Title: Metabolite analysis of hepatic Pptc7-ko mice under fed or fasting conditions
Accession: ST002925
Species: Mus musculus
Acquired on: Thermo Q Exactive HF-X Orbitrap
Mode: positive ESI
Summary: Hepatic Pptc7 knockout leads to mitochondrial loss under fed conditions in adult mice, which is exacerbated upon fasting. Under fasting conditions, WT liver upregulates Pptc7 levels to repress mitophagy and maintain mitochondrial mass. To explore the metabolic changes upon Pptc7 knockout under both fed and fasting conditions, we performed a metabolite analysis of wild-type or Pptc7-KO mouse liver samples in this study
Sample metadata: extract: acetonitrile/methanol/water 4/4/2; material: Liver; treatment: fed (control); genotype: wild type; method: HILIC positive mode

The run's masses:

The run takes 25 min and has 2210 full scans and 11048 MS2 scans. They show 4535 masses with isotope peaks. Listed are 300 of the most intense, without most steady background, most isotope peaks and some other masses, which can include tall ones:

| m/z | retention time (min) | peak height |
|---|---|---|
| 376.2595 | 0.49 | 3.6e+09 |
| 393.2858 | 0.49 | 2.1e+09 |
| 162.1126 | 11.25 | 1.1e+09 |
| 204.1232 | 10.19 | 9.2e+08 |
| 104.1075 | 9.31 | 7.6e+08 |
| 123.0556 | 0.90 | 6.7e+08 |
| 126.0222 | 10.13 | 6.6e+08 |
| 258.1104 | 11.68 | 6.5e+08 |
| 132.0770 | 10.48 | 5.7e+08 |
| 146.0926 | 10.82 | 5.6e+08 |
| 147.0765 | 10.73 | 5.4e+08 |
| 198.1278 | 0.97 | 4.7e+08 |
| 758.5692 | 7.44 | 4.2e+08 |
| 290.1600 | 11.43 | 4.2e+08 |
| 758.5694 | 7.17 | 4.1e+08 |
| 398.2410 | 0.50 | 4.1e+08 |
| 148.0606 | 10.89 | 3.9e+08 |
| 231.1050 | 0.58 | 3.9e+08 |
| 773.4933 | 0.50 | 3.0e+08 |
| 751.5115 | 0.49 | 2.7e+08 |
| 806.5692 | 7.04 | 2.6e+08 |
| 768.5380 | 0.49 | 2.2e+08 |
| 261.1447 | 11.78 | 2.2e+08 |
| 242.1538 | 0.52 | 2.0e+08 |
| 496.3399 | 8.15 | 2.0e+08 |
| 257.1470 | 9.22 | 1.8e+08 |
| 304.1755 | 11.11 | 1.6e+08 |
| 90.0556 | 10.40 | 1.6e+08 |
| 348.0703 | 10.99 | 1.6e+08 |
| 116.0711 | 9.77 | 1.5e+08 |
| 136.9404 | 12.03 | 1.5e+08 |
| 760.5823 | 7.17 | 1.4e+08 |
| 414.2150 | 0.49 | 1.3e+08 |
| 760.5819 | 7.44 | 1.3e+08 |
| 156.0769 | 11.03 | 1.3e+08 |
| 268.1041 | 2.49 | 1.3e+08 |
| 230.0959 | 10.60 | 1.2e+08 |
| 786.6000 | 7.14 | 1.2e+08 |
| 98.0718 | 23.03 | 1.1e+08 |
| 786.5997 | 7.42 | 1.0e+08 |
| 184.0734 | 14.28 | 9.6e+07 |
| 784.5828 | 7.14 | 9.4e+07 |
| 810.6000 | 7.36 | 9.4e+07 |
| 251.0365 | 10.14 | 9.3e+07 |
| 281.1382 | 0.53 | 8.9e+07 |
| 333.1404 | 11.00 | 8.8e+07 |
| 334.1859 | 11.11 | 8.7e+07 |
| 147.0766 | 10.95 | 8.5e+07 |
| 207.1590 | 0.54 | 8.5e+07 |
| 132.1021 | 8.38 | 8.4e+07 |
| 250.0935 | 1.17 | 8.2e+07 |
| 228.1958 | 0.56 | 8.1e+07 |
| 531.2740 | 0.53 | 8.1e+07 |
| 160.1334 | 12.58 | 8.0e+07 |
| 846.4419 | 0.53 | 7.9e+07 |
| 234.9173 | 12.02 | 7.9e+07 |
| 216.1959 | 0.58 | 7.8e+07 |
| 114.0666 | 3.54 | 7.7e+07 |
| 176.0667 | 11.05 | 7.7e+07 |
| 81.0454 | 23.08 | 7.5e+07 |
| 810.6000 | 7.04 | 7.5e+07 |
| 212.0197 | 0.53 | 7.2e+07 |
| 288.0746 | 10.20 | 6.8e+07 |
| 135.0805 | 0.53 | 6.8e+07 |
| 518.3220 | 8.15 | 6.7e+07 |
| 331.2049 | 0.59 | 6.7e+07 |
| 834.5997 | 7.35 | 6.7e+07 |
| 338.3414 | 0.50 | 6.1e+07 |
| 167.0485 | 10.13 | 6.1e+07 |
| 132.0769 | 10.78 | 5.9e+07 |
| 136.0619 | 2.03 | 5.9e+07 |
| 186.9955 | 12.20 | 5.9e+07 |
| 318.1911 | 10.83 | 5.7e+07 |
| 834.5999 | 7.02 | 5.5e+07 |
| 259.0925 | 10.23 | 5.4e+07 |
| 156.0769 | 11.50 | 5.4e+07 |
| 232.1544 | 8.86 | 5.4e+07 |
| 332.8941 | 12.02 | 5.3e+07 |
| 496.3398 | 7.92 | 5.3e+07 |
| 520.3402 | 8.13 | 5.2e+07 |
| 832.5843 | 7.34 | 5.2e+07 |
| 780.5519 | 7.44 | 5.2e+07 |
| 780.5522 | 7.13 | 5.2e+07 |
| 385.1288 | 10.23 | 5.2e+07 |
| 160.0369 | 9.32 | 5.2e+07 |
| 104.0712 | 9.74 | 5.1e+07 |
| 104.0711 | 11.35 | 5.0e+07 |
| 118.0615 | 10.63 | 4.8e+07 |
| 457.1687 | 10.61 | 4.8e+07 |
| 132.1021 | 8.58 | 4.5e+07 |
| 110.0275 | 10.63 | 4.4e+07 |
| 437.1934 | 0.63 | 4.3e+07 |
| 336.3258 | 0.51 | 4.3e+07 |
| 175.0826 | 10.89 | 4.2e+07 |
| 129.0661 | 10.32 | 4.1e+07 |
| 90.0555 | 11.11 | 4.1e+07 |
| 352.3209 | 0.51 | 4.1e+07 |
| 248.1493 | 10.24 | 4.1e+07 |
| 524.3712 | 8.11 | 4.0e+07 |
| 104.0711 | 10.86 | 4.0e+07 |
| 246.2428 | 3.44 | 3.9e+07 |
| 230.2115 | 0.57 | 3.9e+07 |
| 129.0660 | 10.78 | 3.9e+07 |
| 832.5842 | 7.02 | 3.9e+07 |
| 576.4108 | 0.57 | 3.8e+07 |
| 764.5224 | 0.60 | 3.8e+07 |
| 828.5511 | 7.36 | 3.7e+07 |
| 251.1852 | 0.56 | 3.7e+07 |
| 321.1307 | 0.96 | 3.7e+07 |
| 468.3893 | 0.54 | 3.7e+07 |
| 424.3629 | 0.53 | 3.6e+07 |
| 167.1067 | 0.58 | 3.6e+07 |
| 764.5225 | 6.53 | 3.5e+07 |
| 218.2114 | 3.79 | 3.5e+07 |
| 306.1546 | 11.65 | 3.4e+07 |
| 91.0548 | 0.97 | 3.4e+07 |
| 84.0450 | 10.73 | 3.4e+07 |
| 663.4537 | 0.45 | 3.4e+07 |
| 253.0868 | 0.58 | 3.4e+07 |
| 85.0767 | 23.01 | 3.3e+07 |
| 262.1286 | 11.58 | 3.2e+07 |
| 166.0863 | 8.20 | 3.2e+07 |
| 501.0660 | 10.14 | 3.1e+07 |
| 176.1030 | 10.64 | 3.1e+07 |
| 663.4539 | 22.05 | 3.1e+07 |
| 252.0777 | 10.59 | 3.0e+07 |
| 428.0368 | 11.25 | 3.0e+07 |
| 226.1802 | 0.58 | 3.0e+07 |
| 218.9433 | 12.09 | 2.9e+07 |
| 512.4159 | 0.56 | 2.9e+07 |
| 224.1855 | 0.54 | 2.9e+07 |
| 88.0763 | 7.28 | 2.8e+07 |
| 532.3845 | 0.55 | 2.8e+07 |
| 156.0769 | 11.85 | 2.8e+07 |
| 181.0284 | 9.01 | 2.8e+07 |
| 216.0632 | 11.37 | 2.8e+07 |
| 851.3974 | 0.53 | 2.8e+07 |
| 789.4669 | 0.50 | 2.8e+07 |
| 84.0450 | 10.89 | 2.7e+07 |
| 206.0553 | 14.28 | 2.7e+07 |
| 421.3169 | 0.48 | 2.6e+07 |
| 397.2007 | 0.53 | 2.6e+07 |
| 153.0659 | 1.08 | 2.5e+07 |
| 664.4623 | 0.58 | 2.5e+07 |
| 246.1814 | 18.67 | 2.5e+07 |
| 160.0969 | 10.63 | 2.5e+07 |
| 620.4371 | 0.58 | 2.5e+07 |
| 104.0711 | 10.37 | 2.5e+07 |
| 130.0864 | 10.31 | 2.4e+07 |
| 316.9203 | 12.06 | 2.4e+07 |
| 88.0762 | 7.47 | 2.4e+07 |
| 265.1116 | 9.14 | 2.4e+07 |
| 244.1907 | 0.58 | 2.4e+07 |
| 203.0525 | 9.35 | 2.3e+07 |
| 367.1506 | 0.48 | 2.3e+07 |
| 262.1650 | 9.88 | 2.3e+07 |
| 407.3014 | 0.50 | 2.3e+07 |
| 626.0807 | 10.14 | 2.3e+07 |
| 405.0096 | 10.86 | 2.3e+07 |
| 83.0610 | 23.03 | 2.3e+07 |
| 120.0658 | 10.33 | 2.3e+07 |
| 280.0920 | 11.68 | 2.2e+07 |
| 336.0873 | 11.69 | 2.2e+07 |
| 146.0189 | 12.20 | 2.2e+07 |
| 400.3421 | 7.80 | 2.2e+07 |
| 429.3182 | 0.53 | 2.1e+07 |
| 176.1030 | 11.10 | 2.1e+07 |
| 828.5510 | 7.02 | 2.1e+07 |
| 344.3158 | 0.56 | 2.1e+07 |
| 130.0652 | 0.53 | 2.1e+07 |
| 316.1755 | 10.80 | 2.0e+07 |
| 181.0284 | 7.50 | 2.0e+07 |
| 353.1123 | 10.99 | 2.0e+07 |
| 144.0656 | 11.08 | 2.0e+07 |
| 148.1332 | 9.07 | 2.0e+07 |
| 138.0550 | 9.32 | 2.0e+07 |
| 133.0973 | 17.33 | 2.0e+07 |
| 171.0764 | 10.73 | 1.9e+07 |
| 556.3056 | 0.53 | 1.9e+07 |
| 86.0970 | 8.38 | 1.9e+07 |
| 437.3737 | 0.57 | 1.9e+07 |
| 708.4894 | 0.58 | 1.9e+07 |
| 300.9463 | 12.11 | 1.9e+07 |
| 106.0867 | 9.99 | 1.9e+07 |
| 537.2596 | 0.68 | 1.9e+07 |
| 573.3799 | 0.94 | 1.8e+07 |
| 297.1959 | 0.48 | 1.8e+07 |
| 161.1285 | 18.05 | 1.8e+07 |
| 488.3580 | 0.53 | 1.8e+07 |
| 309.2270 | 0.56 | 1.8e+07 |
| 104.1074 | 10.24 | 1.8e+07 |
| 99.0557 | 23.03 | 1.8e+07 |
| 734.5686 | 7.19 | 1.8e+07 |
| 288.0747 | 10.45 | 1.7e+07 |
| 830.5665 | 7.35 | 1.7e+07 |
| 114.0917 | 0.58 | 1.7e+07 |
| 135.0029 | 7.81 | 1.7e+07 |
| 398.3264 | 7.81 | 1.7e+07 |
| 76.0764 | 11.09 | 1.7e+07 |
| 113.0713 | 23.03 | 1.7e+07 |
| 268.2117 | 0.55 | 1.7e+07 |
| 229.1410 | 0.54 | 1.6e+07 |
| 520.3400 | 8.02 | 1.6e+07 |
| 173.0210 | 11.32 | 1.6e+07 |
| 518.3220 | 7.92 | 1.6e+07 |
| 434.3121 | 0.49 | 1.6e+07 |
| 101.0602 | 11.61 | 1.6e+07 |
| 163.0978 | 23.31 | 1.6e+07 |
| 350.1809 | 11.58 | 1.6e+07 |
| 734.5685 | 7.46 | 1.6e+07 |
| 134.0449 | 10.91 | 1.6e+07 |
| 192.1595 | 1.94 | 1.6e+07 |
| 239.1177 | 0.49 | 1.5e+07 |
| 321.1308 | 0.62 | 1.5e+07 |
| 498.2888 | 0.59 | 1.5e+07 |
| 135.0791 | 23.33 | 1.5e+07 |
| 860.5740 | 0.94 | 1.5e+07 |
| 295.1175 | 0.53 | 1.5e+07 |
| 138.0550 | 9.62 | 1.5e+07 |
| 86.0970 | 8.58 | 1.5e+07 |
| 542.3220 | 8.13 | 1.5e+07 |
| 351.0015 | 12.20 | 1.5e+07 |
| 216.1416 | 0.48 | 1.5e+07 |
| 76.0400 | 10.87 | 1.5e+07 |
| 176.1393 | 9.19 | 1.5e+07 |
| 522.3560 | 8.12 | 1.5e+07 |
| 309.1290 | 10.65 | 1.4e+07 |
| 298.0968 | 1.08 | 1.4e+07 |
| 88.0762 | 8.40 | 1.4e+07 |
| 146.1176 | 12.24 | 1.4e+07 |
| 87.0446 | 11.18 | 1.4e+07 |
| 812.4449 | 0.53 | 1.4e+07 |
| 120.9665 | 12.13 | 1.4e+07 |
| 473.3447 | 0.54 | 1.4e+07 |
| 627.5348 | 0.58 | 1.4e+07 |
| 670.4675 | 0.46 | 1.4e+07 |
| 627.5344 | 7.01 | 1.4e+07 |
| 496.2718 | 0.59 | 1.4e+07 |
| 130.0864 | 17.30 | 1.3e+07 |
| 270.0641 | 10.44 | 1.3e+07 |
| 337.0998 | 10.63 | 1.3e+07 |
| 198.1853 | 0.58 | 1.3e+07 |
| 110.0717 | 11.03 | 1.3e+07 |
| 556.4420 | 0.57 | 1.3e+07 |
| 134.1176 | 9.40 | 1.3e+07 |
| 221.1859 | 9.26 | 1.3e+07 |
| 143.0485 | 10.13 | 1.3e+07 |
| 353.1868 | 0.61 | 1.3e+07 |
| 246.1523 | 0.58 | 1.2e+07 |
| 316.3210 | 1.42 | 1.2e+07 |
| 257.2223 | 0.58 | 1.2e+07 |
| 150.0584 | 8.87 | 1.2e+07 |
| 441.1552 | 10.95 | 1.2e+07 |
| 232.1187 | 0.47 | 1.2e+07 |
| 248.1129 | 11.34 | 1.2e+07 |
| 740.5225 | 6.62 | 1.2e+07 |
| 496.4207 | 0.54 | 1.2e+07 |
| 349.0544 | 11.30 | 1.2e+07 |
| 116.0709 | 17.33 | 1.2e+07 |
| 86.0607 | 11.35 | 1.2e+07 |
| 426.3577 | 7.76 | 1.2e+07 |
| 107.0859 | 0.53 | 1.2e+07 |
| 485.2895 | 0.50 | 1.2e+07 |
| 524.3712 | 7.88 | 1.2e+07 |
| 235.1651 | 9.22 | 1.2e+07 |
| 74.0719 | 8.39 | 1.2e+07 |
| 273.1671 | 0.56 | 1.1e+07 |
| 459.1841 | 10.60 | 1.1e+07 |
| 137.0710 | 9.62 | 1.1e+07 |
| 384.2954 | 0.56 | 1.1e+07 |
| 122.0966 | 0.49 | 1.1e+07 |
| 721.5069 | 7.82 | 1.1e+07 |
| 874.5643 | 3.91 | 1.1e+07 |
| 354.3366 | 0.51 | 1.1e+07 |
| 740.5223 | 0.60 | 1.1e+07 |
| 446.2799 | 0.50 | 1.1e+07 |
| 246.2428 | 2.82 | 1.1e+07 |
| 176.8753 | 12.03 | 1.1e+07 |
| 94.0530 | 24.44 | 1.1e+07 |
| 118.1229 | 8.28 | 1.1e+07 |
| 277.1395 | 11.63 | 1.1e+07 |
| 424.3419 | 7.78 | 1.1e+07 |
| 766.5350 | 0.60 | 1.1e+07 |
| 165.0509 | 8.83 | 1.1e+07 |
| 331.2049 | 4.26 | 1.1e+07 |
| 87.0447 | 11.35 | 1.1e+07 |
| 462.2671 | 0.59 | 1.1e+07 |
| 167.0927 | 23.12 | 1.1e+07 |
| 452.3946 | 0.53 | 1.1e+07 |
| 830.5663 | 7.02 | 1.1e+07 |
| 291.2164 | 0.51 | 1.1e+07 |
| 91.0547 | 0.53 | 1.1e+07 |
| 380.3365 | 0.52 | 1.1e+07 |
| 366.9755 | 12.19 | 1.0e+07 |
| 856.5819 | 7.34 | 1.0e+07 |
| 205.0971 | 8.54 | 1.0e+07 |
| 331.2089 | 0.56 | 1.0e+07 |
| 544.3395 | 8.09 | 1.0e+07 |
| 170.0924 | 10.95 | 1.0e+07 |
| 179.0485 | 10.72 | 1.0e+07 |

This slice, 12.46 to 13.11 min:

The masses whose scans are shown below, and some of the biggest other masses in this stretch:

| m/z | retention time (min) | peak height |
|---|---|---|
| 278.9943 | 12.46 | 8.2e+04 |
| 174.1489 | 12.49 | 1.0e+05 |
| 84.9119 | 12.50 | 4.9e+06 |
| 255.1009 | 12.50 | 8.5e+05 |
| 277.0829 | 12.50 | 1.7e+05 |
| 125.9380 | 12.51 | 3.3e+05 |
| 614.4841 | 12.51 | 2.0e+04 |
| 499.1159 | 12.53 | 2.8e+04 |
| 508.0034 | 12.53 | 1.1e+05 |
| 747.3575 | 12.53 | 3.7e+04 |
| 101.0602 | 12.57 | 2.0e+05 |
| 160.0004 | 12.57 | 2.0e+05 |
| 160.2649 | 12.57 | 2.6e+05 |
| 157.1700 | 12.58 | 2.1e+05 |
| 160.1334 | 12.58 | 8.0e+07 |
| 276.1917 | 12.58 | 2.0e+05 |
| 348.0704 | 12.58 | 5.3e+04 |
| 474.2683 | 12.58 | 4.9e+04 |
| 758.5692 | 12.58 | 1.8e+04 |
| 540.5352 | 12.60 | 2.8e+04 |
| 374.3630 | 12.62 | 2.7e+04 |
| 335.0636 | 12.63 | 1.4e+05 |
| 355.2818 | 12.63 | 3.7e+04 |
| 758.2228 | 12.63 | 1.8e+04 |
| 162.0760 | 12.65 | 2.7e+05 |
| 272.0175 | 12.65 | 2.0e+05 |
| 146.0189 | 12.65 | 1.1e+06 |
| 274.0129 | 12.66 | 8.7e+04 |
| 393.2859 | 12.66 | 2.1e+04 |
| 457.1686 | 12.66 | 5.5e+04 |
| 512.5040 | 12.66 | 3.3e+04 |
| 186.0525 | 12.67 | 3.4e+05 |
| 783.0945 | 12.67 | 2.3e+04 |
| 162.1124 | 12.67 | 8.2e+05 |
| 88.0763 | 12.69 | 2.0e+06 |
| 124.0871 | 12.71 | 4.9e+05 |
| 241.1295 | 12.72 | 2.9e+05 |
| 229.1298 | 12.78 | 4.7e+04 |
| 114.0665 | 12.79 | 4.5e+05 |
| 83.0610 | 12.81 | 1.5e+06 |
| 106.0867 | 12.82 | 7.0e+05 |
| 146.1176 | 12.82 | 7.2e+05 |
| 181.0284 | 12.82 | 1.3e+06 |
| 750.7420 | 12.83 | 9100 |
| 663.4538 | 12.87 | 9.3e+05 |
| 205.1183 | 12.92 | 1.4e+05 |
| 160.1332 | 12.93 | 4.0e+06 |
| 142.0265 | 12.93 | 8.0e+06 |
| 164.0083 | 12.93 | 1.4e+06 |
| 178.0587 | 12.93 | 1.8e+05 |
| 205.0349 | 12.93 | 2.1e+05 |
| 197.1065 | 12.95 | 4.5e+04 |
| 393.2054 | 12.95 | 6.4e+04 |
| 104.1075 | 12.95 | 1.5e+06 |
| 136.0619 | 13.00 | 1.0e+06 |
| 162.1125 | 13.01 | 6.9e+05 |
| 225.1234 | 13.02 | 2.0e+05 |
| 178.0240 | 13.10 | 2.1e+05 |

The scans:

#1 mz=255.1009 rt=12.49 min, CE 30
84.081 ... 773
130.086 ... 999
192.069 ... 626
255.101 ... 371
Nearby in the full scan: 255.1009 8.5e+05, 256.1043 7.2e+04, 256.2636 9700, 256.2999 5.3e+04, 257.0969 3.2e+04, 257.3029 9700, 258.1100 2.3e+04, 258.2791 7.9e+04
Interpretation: Ion C8H19N2O5S+, likely [M+H]+ of C8H18N2O5S; structure open.
Annotated peaks: 84.081 = C5H10N+; 130.086 = C6H12NO2+; 192.069 = C7H14NO3S+; 255.101 = C8H19N2O5S+ (precursor)
Chance of each structure for C8H18N2O5S [M+H]+: NC(CCCCNCCS(=O)(=O)O)C(=O)O (in silico), p=0.23; other, p=0.77

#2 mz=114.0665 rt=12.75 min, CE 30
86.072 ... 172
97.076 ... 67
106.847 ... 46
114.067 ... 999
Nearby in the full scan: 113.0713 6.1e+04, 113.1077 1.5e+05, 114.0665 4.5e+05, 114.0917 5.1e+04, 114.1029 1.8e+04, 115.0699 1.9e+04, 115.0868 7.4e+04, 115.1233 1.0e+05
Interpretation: Ion formula probably C4H8N3O+.
Annotated peaks: 86.072 = C3H8N3+; 114.067 = C4H8N3O+ (precursor)
Chance of each structure for C4H7N3O [M+H]+: Creatinine, CN1CC(=O)NC1=N, p=0.27; other, p=0.73

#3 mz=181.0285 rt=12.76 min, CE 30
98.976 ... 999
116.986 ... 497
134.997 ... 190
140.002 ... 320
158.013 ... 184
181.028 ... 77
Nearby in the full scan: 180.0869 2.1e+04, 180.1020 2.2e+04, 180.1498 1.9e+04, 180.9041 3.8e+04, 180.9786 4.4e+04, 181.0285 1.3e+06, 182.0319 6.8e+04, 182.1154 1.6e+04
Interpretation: Probably not a sample metabolite as such: calcium adduct ion, CaC6H9N2O2+.

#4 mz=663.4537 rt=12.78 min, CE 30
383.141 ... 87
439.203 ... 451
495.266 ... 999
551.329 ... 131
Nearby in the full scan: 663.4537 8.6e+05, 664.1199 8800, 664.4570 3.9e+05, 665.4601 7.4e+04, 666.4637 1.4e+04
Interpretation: [M+H]+ of C42H63O4P; probably Tris(2,4-di-tert-butylphenyl)phosphate, CC(C)(C)c1ccc(OP(=O)(Oc2ccc(C(C)(C)C)cc2C(C)(C)C)Oc2ccc(C(C)(C)C)cc2C(C)(C)C)c(C(C)(C)C)c1 or a near isomer. Likely class: Organic phosphoric acids and derivatives.
Annotated peaks: 383.141 = C22H24O4P+; 439.203 = C26H32O4P+; 495.266 = C30H40O4P+; 551.329 = C34H48O4P+
Chance of each structure for C42H63O4P [M+H]+: Tris(2,4-di-tert-butylphenyl)phosphate, CC(C)(C)c1ccc(OP(=O)(Oc2ccc(C(C)(C)C)cc2C(C)(C)C)Oc2ccc(C(C)(C)C)cc2C(C)(C)C)c(C(C)(C)C)c1, p=0.43; tris(3,5-ditert-butylphenyl) phosphate, CC(C)(C)c1cc(OP(=O)(Oc2cc(C(C)(C)C)cc(C(C)(C)C)c2)Oc2cc(C(C)(C)C)cc(C(C)(C)C)c2)cc(C(C)(C)C)c1, p=0.03; other, p=0.54

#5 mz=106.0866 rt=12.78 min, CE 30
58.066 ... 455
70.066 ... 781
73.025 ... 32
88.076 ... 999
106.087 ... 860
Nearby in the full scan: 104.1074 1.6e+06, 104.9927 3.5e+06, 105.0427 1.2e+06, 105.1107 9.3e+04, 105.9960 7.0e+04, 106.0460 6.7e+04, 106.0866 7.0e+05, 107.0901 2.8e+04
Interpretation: [M+H]+ of C4H11NO2, probably Diethanolamine, OCCNCCO. Likely class: Organonitrogen compounds.
Annotated peaks: 58.066 = C3H8N+; 70.066 = C4H8N+; 88.076 = C4H10NO+; 106.087 = C4H12NO2+ (precursor)
Chance of each structure for C4H11NO2 [M+H]+: Diethanolamine, OCCNCCO, p=0.71; other, p=0.29

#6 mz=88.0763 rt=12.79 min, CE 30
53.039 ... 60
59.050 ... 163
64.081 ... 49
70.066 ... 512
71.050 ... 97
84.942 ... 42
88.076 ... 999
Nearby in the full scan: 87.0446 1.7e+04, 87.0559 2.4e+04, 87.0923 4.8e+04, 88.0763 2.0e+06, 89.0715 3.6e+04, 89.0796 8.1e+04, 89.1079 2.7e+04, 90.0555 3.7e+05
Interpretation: Ion C4H10NO+, likely [M+H]+ of C4H9NO; structure open.
Annotated peaks: 53.039 = C4H5+; 59.050 = C3H7O+; 70.066 = C4H8N+; 71.050 = C4H7O+; 88.076 = C4H10NO+ (precursor)
Chance of each structure for C4H9NO [M+H]+: 3-aminobut-3-en-2-ol, C=C(N)C(C)O, p=0.12; 1-aminobut-3-en-1-ol, C=CCC(N)O, p=0.04; 2-methylazetidin-2-ol, CC1(O)CCN1, p=0.04; other, p=0.80

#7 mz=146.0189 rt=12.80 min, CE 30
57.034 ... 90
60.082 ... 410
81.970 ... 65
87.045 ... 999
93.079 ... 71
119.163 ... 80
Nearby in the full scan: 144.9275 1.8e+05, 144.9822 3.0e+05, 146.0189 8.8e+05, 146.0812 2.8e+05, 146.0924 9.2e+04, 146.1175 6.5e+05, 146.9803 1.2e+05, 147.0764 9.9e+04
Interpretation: No confident match or formula. The spectrum may be mixed.

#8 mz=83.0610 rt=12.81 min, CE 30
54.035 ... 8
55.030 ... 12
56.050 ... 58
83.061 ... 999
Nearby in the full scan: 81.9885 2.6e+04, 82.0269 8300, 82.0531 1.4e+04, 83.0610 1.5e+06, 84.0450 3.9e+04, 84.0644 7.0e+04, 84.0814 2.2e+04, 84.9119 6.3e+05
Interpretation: Ion formula probably C4H7N2+. Likely class: Azoles.
Annotated peaks: 54.035 = C3H4N+; 55.030 = C2H3N2+; 56.050 = C3H6N+; 83.061 = C4H7N2+ (precursor)
Chance of each structure for C4H6N2 [M+H]+: Fomepizole, Cc1cn[nH]c1, p=0.32; 4-methylimidazole, Cc1cnc[nH]1, p=0.12; 1-Methylimidazole, Cn1ccnc1, p=0.04; 2-Methylimidazole, Cc1ncc[nH]1, p=0.04; other, p=0.48

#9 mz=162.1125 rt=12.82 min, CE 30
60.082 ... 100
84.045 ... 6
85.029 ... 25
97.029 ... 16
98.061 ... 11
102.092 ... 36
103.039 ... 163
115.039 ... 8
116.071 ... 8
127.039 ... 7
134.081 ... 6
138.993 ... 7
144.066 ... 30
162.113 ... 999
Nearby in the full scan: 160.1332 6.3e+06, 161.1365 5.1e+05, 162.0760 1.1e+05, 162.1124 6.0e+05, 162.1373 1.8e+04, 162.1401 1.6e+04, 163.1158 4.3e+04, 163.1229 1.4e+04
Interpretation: Ion formula C7H16NO3+; adduct and structure open.
Annotated peaks: 60.082 = C3H10N+; 85.029 = C4H5O2+; 98.061 = C5H8NO+; 102.092 = C5H12NO+; 103.039 = C4H7O3+; 116.071 = C5H10NO2+; 162.113 = C7H16NO3+ (precursor)

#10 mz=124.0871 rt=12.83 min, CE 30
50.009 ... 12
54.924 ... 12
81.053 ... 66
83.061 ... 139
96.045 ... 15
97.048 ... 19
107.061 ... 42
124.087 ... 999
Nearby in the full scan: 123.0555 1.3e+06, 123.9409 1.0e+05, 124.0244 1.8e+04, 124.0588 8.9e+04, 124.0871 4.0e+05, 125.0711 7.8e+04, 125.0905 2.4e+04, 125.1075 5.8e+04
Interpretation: Ion formula C6H10N3+; adduct and structure open.
Annotated peaks: 83.061 = C4H7N2+; 107.061 = C6H7N2+; 124.087 = C6H10N3+ (precursor)

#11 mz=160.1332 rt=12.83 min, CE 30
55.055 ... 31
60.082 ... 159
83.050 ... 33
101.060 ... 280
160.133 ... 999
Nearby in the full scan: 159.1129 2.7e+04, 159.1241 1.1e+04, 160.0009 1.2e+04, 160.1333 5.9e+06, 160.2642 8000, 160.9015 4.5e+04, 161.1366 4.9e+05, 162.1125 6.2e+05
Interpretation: Ion formula C8H18NO2+; adduct and structure open.
Annotated peaks: 55.055 = C4H7+; 60.082 = C3H10N+; 83.050 = C5H7O+; 101.060 = C5H9O2+; 160.133 = C8H18NO2+ (precursor)

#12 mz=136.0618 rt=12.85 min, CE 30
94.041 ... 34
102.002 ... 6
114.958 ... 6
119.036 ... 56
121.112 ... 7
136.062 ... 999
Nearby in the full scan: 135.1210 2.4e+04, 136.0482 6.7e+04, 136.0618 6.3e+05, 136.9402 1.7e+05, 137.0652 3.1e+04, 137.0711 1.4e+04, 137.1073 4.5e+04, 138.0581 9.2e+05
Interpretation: Ion formula C5H6N5+; adduct and structure open.
Annotated peaks: 94.041 = C4H4N3+; 119.036 = C5H3N4+; 136.062 = C5H6N5+ (precursor)

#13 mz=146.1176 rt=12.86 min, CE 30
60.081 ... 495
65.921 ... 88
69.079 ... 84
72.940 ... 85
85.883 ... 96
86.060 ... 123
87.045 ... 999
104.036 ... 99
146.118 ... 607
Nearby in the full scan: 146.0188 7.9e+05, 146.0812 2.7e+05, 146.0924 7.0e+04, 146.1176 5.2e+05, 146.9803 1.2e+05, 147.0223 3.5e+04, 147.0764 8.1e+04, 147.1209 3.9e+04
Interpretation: Ion formula C7H16NO2+; adduct and structure open.
Annotated peaks: 60.081 = C3H10N+; 86.060 = C4H8NO+; 87.045 = C4H7O2+; 146.118 = C7H16NO2+ (precursor)
Chance of each structure for C7H16NO2 [M]+: Deoxycarnitine, C[N+](C)(C)CCCC(=O)O, p=0.40; Acetylcholine, CC(=O)OCC[N+](C)(C)C, p=0.32; other, p=0.28

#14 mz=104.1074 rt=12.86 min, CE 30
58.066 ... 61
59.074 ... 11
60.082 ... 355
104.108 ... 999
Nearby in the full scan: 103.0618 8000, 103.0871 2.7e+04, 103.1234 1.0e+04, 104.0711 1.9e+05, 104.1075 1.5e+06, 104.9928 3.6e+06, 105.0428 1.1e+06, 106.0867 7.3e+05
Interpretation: Choline, C[N+](C)(C)CCO; C5H14NO, [M]+. No standard was run. Likely class: Organonitrogen compounds.
Annotated peaks: 58.066 = C3H8N+ dimethyliminium; 60.082 = C3H10N+ protonated trimethylamine; 104.108 = C5H14NO+ (precursor)
Chance of each structure for C5H14NO [M]+: Choline, C[N+](C)(C)CCO, p=0.93; other, p=0.07

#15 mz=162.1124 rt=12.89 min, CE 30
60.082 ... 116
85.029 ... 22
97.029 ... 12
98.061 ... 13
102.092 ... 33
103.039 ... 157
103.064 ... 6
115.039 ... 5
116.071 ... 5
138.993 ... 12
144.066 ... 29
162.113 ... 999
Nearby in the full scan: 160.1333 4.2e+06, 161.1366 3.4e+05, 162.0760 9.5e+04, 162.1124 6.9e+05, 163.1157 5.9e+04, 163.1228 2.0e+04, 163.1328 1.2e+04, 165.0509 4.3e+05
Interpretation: Ion formula C7H16NO3+; adduct and structure open.
Annotated peaks: 60.082 = C3H10N+; 85.029 = C4H5O2+; 98.061 = C5H8NO+; 102.092 = C5H12NO+; 103.039 = C4H7O3+; 162.113 = C7H16NO3+ (precursor)

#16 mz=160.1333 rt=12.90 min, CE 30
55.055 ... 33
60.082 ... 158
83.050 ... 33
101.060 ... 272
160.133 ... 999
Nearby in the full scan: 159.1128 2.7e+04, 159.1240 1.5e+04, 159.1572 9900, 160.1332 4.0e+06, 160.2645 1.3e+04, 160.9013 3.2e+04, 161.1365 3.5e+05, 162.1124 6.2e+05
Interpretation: Ion formula C8H18NO2+; adduct and structure open.
Annotated peaks: 55.055 = C4H7+; 60.082 = C3H10N+; 83.050 = C5H7O+; 101.060 = C5H9O2+; 160.133 = C8H18NO2+ (precursor)

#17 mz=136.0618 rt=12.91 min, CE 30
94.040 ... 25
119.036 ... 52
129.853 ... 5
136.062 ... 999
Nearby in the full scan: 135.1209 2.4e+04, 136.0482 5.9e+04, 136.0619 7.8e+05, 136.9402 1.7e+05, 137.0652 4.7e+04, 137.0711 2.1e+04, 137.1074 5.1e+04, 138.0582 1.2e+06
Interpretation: Ion formula C5H6N5+; adduct and structure open.
Annotated peaks: 94.040 = C4H4N3+; 119.036 = C5H3N4+; 136.062 = C5H6N5+ (precursor)

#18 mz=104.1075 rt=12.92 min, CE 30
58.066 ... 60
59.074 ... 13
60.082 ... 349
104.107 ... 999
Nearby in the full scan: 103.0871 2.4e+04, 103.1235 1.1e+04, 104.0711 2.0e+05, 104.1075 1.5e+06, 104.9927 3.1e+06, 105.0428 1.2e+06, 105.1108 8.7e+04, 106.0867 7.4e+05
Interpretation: Choline, C[N+](C)(C)CCO; C5H14NO, [M]+. No standard was run. Likely class: Organonitrogen compounds.
Annotated peaks: 58.066 = C3H8N+ dimethyliminium; 60.082 = C3H10N+ protonated trimethylamine; 104.107 = C5H14NO+ (precursor)
Chance of each structure for C5H14NO [M]+: Choline, C[N+](C)(C)CCO, p=0.93; other, p=0.07

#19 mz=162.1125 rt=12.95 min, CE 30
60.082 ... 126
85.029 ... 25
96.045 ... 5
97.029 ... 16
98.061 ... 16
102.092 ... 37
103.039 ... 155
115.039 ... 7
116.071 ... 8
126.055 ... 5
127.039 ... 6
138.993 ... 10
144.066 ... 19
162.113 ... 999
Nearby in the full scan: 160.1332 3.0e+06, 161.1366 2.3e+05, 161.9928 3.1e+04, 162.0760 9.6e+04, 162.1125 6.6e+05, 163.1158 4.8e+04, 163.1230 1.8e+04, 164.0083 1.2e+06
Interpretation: Ion formula C7H16NO3+; adduct and structure open.
Annotated peaks: 60.082 = C3H10N+; 85.029 = C4H5O2+; 98.061 = C5H8NO+; 102.092 = C5H12NO+; 103.039 = C4H7O3+; 116.071 = C5H10NO2+; 162.113 = C7H16NO3+ (precursor)

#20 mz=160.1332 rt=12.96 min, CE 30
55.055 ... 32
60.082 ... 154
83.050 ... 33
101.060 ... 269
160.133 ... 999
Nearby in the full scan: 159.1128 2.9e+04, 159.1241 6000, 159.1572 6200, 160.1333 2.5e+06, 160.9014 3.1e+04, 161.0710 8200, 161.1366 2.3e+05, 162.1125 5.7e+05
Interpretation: Ion formula C8H18NO2+; adduct and structure open.
Annotated peaks: 55.055 = C4H7+; 60.082 = C3H10N+; 83.050 = C5H7O+; 101.060 = C5H9O2+; 160.133 = C8H18NO2+ (precursor)

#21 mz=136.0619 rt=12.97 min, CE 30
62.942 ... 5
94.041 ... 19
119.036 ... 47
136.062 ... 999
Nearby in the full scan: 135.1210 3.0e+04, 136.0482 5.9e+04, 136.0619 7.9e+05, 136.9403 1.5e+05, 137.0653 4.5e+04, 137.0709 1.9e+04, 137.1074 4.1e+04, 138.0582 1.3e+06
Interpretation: Ion formula C5H6N5+; adduct and structure open.
Annotated peaks: 94.041 = C4H4N3+; 119.036 = C5H3N4+; 136.062 = C5H6N5+ (precursor)

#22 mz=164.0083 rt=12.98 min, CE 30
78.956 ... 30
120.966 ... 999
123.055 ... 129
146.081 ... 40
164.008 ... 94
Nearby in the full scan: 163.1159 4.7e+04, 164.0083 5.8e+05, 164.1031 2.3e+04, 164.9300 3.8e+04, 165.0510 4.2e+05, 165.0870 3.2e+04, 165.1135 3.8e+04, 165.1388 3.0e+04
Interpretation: Ion formula C2H8NNaO4P+; adduct and structure open. This ion alone may not settle the call.
Annotated peaks: 120.966 = H3NaO4P+; 164.008 = C2H8NNaO4P+ (precursor)

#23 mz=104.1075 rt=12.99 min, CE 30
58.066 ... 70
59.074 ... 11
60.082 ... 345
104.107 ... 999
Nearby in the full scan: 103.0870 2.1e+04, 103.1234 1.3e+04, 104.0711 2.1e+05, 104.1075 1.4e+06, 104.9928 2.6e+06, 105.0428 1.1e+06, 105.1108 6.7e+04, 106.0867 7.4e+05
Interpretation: Choline, C[N+](C)(C)CCO; C5H14NO, [M]+. No standard was run. Likely class: Organonitrogen compounds.
Annotated peaks: 58.066 = C3H8N+ dimethyliminium; 60.082 = C3H10N+ protonated trimethylamine; 104.107 = C5H14NO+ (precursor)
Chance of each structure for C5H14NO [M]+: Choline, C[N+](C)(C)CCO, p=0.93; other, p=0.07

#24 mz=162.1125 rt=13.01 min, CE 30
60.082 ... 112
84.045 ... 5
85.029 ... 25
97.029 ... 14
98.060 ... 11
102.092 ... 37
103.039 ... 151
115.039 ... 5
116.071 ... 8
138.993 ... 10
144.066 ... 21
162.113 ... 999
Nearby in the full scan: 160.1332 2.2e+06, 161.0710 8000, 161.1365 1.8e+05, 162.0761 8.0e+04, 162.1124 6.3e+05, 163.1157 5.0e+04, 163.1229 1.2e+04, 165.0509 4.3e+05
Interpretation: Ion formula C7H16NO3+; adduct and structure open.
Annotated peaks: 60.082 = C3H10N+; 85.029 = C4H5O2+; 98.060 = C5H8NO+; 102.092 = C5H12NO+; 103.039 = C4H7O3+; 116.071 = C5H10NO2+; 162.113 = C7H16NO3+ (precursor)

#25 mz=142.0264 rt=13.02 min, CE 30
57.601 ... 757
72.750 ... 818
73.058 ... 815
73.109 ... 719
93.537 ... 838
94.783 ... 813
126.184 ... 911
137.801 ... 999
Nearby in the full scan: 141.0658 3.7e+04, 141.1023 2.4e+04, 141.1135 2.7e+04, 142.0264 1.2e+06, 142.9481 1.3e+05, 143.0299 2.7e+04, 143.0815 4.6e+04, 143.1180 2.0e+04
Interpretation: Ion formula C2H9NO4P+; adduct and structure open. A better scan would help confirm this. Some main peaks are unassigned, so the spectrum may be mixed.

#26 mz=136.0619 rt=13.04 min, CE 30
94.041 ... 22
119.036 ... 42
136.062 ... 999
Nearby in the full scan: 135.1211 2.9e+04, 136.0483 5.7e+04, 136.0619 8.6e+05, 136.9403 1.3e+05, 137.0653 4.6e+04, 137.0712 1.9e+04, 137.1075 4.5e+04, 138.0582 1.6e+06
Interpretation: Ion formula C5H6N5+; adduct and structure open.
Annotated peaks: 94.041 = C4H4N3+; 119.036 = C5H3N4+; 136.062 = C5H6N5+ (precursor)

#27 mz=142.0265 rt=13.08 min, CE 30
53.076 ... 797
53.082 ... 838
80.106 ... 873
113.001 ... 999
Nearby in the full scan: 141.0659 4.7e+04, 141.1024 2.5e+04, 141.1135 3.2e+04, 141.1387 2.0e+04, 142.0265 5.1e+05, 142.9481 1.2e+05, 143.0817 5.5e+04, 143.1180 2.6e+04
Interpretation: Ion formula probably C2H9NO4P+. Some main peaks are unassigned, so the spectrum may be mixed.

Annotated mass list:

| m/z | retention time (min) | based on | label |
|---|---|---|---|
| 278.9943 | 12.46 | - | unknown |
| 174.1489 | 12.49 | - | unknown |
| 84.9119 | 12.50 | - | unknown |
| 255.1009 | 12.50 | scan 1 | probably C8H18N2O5S [M+H]+ |
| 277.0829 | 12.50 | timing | probably [M+Na]+ of the molecule that gives 255.1009 (C8H18N2O5S) |
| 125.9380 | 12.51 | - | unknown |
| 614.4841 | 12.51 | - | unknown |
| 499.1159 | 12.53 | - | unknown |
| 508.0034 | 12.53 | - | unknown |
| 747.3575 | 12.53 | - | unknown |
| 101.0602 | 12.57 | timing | probably an in-source fragment of the molecule that gives 160.1334 (C8H18NO2+) |
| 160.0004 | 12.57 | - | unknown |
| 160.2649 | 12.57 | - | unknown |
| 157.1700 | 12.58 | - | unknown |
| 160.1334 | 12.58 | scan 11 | C8H18NO2+ |
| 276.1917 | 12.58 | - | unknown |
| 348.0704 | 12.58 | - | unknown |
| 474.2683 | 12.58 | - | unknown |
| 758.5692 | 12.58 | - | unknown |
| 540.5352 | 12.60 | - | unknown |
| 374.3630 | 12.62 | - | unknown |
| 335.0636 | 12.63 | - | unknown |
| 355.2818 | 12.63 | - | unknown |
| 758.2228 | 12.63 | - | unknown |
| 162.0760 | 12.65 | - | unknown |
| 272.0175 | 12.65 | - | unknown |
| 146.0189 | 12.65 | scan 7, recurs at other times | unknown (perhaps background, or a peak's tail) |
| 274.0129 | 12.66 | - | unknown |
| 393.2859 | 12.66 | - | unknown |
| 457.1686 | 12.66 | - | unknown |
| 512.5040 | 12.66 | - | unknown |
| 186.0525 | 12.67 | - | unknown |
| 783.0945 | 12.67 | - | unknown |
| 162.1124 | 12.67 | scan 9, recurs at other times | C7H16NO3+ (perhaps background, or a peak's tail) |
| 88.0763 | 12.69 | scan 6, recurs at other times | probably C4H9NO [M+H]+ (perhaps background, or a peak's tail) |
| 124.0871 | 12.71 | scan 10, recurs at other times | C6H10N3+ (perhaps background, or a peak's tail) |
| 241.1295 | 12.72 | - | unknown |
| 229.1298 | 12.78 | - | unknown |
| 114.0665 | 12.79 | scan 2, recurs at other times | tentatively C4H8N3O+ (perhaps background, or a peak's tail) |
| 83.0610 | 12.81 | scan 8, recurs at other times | tentatively C4H7N2+ (perhaps background, or a peak's tail) |
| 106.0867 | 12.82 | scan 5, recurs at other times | likely Diethanolamine, C4H11NO2 [M+H]+, usually a lab contaminant (perhaps background, or a peak's tail) |
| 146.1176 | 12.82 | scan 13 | C7H16NO2+ |
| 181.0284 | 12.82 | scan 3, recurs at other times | probably a calcium adduct ion (perhaps background, or a peak's tail) |
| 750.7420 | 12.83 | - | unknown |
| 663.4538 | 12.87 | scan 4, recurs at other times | likely Tris(2,4-di-tert-butylphenyl)phosphate or an isomer, C42H63O4P [M+H]+, usually a lab contaminant (perhaps background, or a peak's tail) |
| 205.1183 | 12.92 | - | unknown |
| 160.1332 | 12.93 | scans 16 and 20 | C8H18NO2+ |
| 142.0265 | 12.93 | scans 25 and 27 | probably C2H9NO4P+ (the spectrum may be mixed) |
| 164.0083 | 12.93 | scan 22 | probably C2H8NNaO4P+ |
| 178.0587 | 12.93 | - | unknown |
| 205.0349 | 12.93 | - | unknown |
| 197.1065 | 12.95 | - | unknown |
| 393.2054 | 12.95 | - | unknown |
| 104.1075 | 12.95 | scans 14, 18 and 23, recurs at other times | Choline, C5H14NO [M]+ (perhaps background, or a peak's tail) |
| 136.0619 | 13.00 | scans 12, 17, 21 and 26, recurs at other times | C5H6N5+ (perhaps background, or a peak's tail) |
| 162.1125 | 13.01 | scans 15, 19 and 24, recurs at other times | C7H16NO3+ (perhaps background, or a peak's tail) |
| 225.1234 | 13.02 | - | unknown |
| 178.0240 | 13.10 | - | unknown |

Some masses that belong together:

- At 12.50 min, 2 masses probably come from one molecule, C8H18N2O5S: 255.1009 [M+H]+ and 277.0829 [M+Na]+.